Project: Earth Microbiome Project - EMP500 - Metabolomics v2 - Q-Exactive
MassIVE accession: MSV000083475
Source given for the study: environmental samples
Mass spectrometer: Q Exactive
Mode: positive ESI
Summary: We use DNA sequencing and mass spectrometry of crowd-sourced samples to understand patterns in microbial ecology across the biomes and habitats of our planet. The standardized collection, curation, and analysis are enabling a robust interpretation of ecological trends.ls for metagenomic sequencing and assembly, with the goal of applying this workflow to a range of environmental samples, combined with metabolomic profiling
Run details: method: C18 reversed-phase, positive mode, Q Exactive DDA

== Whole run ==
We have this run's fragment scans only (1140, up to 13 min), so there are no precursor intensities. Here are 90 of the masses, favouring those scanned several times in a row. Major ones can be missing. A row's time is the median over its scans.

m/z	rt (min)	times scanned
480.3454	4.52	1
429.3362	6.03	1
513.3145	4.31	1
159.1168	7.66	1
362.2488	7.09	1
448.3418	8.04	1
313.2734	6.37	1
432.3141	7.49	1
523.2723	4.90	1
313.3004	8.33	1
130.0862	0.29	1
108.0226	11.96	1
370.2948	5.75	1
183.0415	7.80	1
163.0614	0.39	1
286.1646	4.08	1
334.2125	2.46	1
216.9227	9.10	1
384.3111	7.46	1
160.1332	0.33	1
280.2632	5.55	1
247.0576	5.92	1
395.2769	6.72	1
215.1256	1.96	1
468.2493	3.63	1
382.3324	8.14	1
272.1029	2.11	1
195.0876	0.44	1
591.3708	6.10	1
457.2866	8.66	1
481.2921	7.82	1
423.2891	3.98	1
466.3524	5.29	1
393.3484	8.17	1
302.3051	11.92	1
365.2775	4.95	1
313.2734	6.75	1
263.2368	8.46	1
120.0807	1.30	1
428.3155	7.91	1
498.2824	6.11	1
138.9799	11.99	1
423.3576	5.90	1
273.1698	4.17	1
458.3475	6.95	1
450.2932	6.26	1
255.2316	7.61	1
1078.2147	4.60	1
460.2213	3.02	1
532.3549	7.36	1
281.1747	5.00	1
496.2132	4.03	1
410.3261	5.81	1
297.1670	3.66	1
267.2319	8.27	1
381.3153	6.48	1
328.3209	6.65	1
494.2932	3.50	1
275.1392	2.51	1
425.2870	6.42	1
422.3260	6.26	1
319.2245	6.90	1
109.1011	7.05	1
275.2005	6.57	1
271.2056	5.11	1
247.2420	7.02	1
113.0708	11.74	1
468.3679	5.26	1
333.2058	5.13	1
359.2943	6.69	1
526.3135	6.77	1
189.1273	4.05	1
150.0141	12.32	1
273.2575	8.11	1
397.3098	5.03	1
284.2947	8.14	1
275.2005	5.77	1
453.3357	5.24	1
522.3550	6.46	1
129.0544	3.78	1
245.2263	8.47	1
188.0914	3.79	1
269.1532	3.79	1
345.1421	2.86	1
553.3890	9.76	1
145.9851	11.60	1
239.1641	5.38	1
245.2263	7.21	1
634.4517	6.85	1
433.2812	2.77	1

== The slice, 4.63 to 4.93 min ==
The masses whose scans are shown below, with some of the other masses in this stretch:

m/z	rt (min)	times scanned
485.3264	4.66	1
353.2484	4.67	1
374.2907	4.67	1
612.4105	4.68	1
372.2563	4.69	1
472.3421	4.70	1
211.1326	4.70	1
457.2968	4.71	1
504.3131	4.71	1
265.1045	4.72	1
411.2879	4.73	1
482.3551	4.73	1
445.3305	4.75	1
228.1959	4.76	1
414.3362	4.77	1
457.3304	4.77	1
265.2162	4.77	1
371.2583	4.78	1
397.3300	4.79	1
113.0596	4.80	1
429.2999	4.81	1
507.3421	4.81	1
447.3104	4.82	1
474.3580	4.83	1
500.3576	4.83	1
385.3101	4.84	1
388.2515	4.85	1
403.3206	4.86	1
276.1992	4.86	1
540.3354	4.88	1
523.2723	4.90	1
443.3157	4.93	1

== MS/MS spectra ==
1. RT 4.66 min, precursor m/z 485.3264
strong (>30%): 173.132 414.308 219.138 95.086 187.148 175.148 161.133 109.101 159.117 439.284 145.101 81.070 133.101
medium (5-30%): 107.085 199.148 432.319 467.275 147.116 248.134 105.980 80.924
Fragment formulas: 219.138 C14H19O2+, 173.132 C13H17+. Ion formula C30H45O5+; adduct and structure open. Estimated probability 0.93.

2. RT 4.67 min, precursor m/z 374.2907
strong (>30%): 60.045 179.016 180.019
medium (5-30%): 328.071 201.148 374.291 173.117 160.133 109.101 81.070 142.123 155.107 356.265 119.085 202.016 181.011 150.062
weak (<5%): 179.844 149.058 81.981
Tentative composition C20H40NO5+. This scan alone may not settle the call. Estimated probability 0.90.

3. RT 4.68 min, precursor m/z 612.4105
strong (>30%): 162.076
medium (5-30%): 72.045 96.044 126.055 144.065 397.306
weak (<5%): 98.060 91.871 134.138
Low-mass fragments fit 162.076 C6H12NO4+, 144.065 C6H10NO3+, 126.055 C6H8NO2+, 96.044 C5H6NO+, 72.045 C3H6NO+. Candidate ion formulas, none certain: C33H58NO9+ 0.77. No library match.

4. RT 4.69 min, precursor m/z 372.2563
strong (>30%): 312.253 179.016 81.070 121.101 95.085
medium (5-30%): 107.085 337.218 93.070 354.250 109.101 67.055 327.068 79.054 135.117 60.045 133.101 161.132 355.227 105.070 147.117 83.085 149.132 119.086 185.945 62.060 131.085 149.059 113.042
Fragments: 337.218 C20H33O2S+, 312.253 C18H34NO3+, 121.101 C9H13+, 107.085 C8H11+, 95.085 C7H11+, 81.070 C6H9+. Tentative composition C20H38NO3S+. Estimated probability 0.76.

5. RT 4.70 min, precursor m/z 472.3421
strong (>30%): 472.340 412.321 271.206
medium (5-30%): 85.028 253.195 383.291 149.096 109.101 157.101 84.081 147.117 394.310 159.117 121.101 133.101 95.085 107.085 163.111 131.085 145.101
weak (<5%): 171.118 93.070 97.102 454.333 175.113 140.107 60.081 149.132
Peaks explained: 412.321 C27H42NO2+, 271.206 C19H27O+. Ion formula C29H46NO4+; adduct and structure open. Estimated probability 1.00.

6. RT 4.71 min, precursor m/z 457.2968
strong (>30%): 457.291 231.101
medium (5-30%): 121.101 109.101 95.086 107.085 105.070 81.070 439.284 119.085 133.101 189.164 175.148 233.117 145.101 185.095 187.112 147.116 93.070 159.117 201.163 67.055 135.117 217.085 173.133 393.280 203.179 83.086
Losses from the precursor: CH2O2 + H2O to 393.280. Low-mass fragments fit 121.101 C9H13+, 109.101 C8H13+, 107.085 C8H11+, 105.070 C8H9+, 95.086 C7H11+. Formula: undetermined. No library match.

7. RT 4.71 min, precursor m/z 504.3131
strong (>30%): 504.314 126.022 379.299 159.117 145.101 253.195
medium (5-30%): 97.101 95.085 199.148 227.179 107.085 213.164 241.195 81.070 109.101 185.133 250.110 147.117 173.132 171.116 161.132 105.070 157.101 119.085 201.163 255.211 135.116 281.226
Peaks explained: 379.299 C27H39O+, 126.022 C2H8NO3S+. Level 4: C29H45NO4S | [M+H]+.

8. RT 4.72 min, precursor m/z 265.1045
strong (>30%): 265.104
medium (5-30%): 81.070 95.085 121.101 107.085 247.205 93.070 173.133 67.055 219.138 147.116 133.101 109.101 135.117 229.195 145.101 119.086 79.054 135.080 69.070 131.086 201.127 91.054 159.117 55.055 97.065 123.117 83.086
Assigned ions: 121.101 C9H13+, 107.085 C8H11+, 95.085 C7H11+, 81.070 C6H9+. Tentative composition C12H18NaO5+. Estimated probability 0.67.

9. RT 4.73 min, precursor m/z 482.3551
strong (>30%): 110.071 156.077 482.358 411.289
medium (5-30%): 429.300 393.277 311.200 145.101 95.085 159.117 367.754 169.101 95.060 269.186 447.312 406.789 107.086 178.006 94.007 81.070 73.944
Low-mass fragments fit 159.117 C12H15+, 156.077 C6H10N3O2+, 145.101 C11H13+, 110.071 C5H8N3+, 95.085 C7H11+. Possible markers: 110.071 (histidine immonium). Formula: undetermined. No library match.

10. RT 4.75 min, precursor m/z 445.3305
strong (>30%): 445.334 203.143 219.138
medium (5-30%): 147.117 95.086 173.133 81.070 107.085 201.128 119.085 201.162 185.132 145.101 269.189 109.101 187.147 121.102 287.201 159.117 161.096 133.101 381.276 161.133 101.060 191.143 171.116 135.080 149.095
Fragment formulas: 219.138 C14H19O2+, 203.143 C14H19O+, 147.117 C11H15+. Tentative composition C28H45O4+. Estimated probability 0.89.
Candidates for C28H44O4 [M+H]+, with the chance of each: CC=C1C(=O)C2C(CCC3(C)C(C(C)CCC(=O)OCC)CCC23)C2(C)CCC(O)CC12: 0.41; CC=C1C(=O)C2C3CCC(C(C)CCC(=O)OC)C3(C)CCC2C2(C)CCC(O)CC12C: 0.07; something else: 0.52

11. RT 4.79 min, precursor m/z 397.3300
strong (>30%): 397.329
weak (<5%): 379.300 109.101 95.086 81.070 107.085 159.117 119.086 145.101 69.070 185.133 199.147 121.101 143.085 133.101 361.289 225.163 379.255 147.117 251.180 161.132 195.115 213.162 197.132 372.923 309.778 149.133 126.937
Tentative composition C24H45O4+. This scan alone may not settle the call. Estimated probability 0.60.
Candidates for C24H44O4 [M+H]+, with the chance of each: butyl (Z,12R)-12-acetyloxyoctadec-9-enoate, CCCCCCC(CC=CCCCCCCCC(=O)OCCCC)OC(C)=O: 0.09; 2,2-bis(hydroxymethyl)butyl (9E,12E)-octadeca-9,12-dienoate, CCCCCC=CCC=CCCCCCCCC(=O)OCC(CC)(CO)CO: 0.07; something else: 0.84

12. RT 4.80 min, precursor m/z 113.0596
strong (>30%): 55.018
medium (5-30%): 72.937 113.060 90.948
Likely formula C6H8O2 ([M+H]+, ion C6H9O2+). This scan alone may not settle the call. Estimated probability 0.91.
Candidates for C6H8O2 [M+H]+, with the chance of each: 2-(Methoxymethyl)furan, COCc1ccco1: 0.15; 4-methoxy-4H-pyran, COC1C=COC=C1: 0.04; 3-methoxy-2-methylfuran, COc1ccoc1C: 0.03; something else: 0.78

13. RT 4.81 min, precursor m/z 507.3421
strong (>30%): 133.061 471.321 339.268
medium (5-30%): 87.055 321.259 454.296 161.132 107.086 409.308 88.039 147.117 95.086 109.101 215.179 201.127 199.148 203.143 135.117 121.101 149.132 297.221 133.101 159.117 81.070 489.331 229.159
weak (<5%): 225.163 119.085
Assigned ions: 471.321 C28H43N2O4+, 339.268 C24H35O+, 133.061 C4H9N2O3+, 87.055 C3H7N2O+. Asn-UDCA, CC(CCC(=O)NC(CC(N)=O)C(=O)O)C1CCC2C3C(O)CC4CC(O)CCC4(C)C3CCC12C or a close isomer (C28H46N2O6, [M+H]+). Estimated probability 0.93.

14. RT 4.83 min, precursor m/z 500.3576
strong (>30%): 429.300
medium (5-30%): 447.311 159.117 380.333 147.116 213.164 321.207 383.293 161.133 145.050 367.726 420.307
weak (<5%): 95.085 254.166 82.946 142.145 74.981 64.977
Fragment formulas: 447.311 C27H43O5+, 429.300 C27H41O4+, 159.117 C12H15+, 147.116 C11H15+. Likely formula C27H46O7 ([M+NH4]+, ion C27H50NO7+). Estimated probability 0.97.
Candidates for C27H46O7 [M+NH4]+, with the chance of each: CC(CCC(=O)OCC(O)CO)C1CCC2C3C(O)CC4CC(O)CCC4(C)C3CC(O)C12C (in silico): 0.07; CC(CCCC(O)(CO)C(=O)O)C1CCC2C3C(O)CC4CC(O)CCC4(C)C3CC(O)C12C (in silico): 0.03; something else: 0.90

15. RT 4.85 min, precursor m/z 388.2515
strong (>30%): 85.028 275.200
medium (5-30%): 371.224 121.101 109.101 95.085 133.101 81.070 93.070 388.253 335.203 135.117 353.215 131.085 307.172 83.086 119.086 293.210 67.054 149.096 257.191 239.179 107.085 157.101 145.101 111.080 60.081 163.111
Tentative composition C20H38NO4S+. Another ion of the same compound would help confirm this. Estimated probability 0.90.

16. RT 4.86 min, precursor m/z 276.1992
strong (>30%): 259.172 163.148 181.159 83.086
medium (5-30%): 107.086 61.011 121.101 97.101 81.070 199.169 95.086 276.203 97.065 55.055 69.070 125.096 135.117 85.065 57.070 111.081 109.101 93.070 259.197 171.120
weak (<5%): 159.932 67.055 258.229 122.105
Losses from the precursor: NH3 to 259.172. Low-mass fragments fit 97.101 C7H13+, 85.065 C5H9O+, 83.086 C6H11+, 69.070 C5H9+, 55.055 C4H7+. Candidate ion formulas, none certain: C14H30NO2S+ 0.90. The first would be C14H29NO2S as [M+H]+. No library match.

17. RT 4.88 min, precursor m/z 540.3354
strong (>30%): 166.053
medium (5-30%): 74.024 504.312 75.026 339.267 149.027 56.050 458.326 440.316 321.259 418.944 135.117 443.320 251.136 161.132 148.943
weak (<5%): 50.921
Assigned ions: 458.326 C28H44NO4+, 166.053 C5H12NO3S+, 149.027 C5H9O3S+, 75.026 C3H7S+, 74.024 C2H4NO2+, 56.050 C3H6N+. Tentative composition C29H50NO6S+. Estimated probability 0.54.

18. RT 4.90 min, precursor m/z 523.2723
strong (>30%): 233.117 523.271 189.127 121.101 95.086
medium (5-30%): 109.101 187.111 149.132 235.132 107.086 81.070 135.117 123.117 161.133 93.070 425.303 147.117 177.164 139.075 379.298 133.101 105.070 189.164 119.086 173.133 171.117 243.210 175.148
Candidate ion formulas, none certain: C28H43O7S+ 0.84. Under C28H43O7S+: peaks explained: 233.117 C14H17O3+, 189.127 C13H17O+, 121.101 C9H13+. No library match.

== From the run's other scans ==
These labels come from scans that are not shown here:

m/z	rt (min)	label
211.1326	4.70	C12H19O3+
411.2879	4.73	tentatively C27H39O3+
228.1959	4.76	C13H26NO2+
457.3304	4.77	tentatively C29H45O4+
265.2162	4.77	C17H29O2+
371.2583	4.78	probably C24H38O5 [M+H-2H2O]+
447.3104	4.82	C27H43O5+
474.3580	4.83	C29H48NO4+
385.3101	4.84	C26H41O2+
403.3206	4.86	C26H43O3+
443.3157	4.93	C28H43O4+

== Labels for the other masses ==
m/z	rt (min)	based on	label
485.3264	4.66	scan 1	C30H45O5+
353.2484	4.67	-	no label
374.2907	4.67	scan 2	tentatively C20H40NO5+
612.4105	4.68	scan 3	no label
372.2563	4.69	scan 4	tentatively C20H38NO3S+
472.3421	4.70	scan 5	C29H46NO4+
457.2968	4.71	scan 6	no label
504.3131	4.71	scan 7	probably C29H45NO4S [M+H]+
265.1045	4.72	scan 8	tentatively C12H18NaO5+
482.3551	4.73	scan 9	no label
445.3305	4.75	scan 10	tentatively C28H45O4+
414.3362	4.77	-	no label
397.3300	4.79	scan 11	tentatively C24H45O4+
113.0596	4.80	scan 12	probably C6H8O2 [M+H]+
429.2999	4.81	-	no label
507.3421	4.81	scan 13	Asn-UDCA or an isomer, C28H46N2O6 [M+H]+
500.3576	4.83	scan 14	probably C27H46O7 [M+NH4]+
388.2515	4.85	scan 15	tentatively C20H38NO4S+
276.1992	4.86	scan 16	no label
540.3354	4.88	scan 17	tentatively C29H50NO6S+
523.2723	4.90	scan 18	no label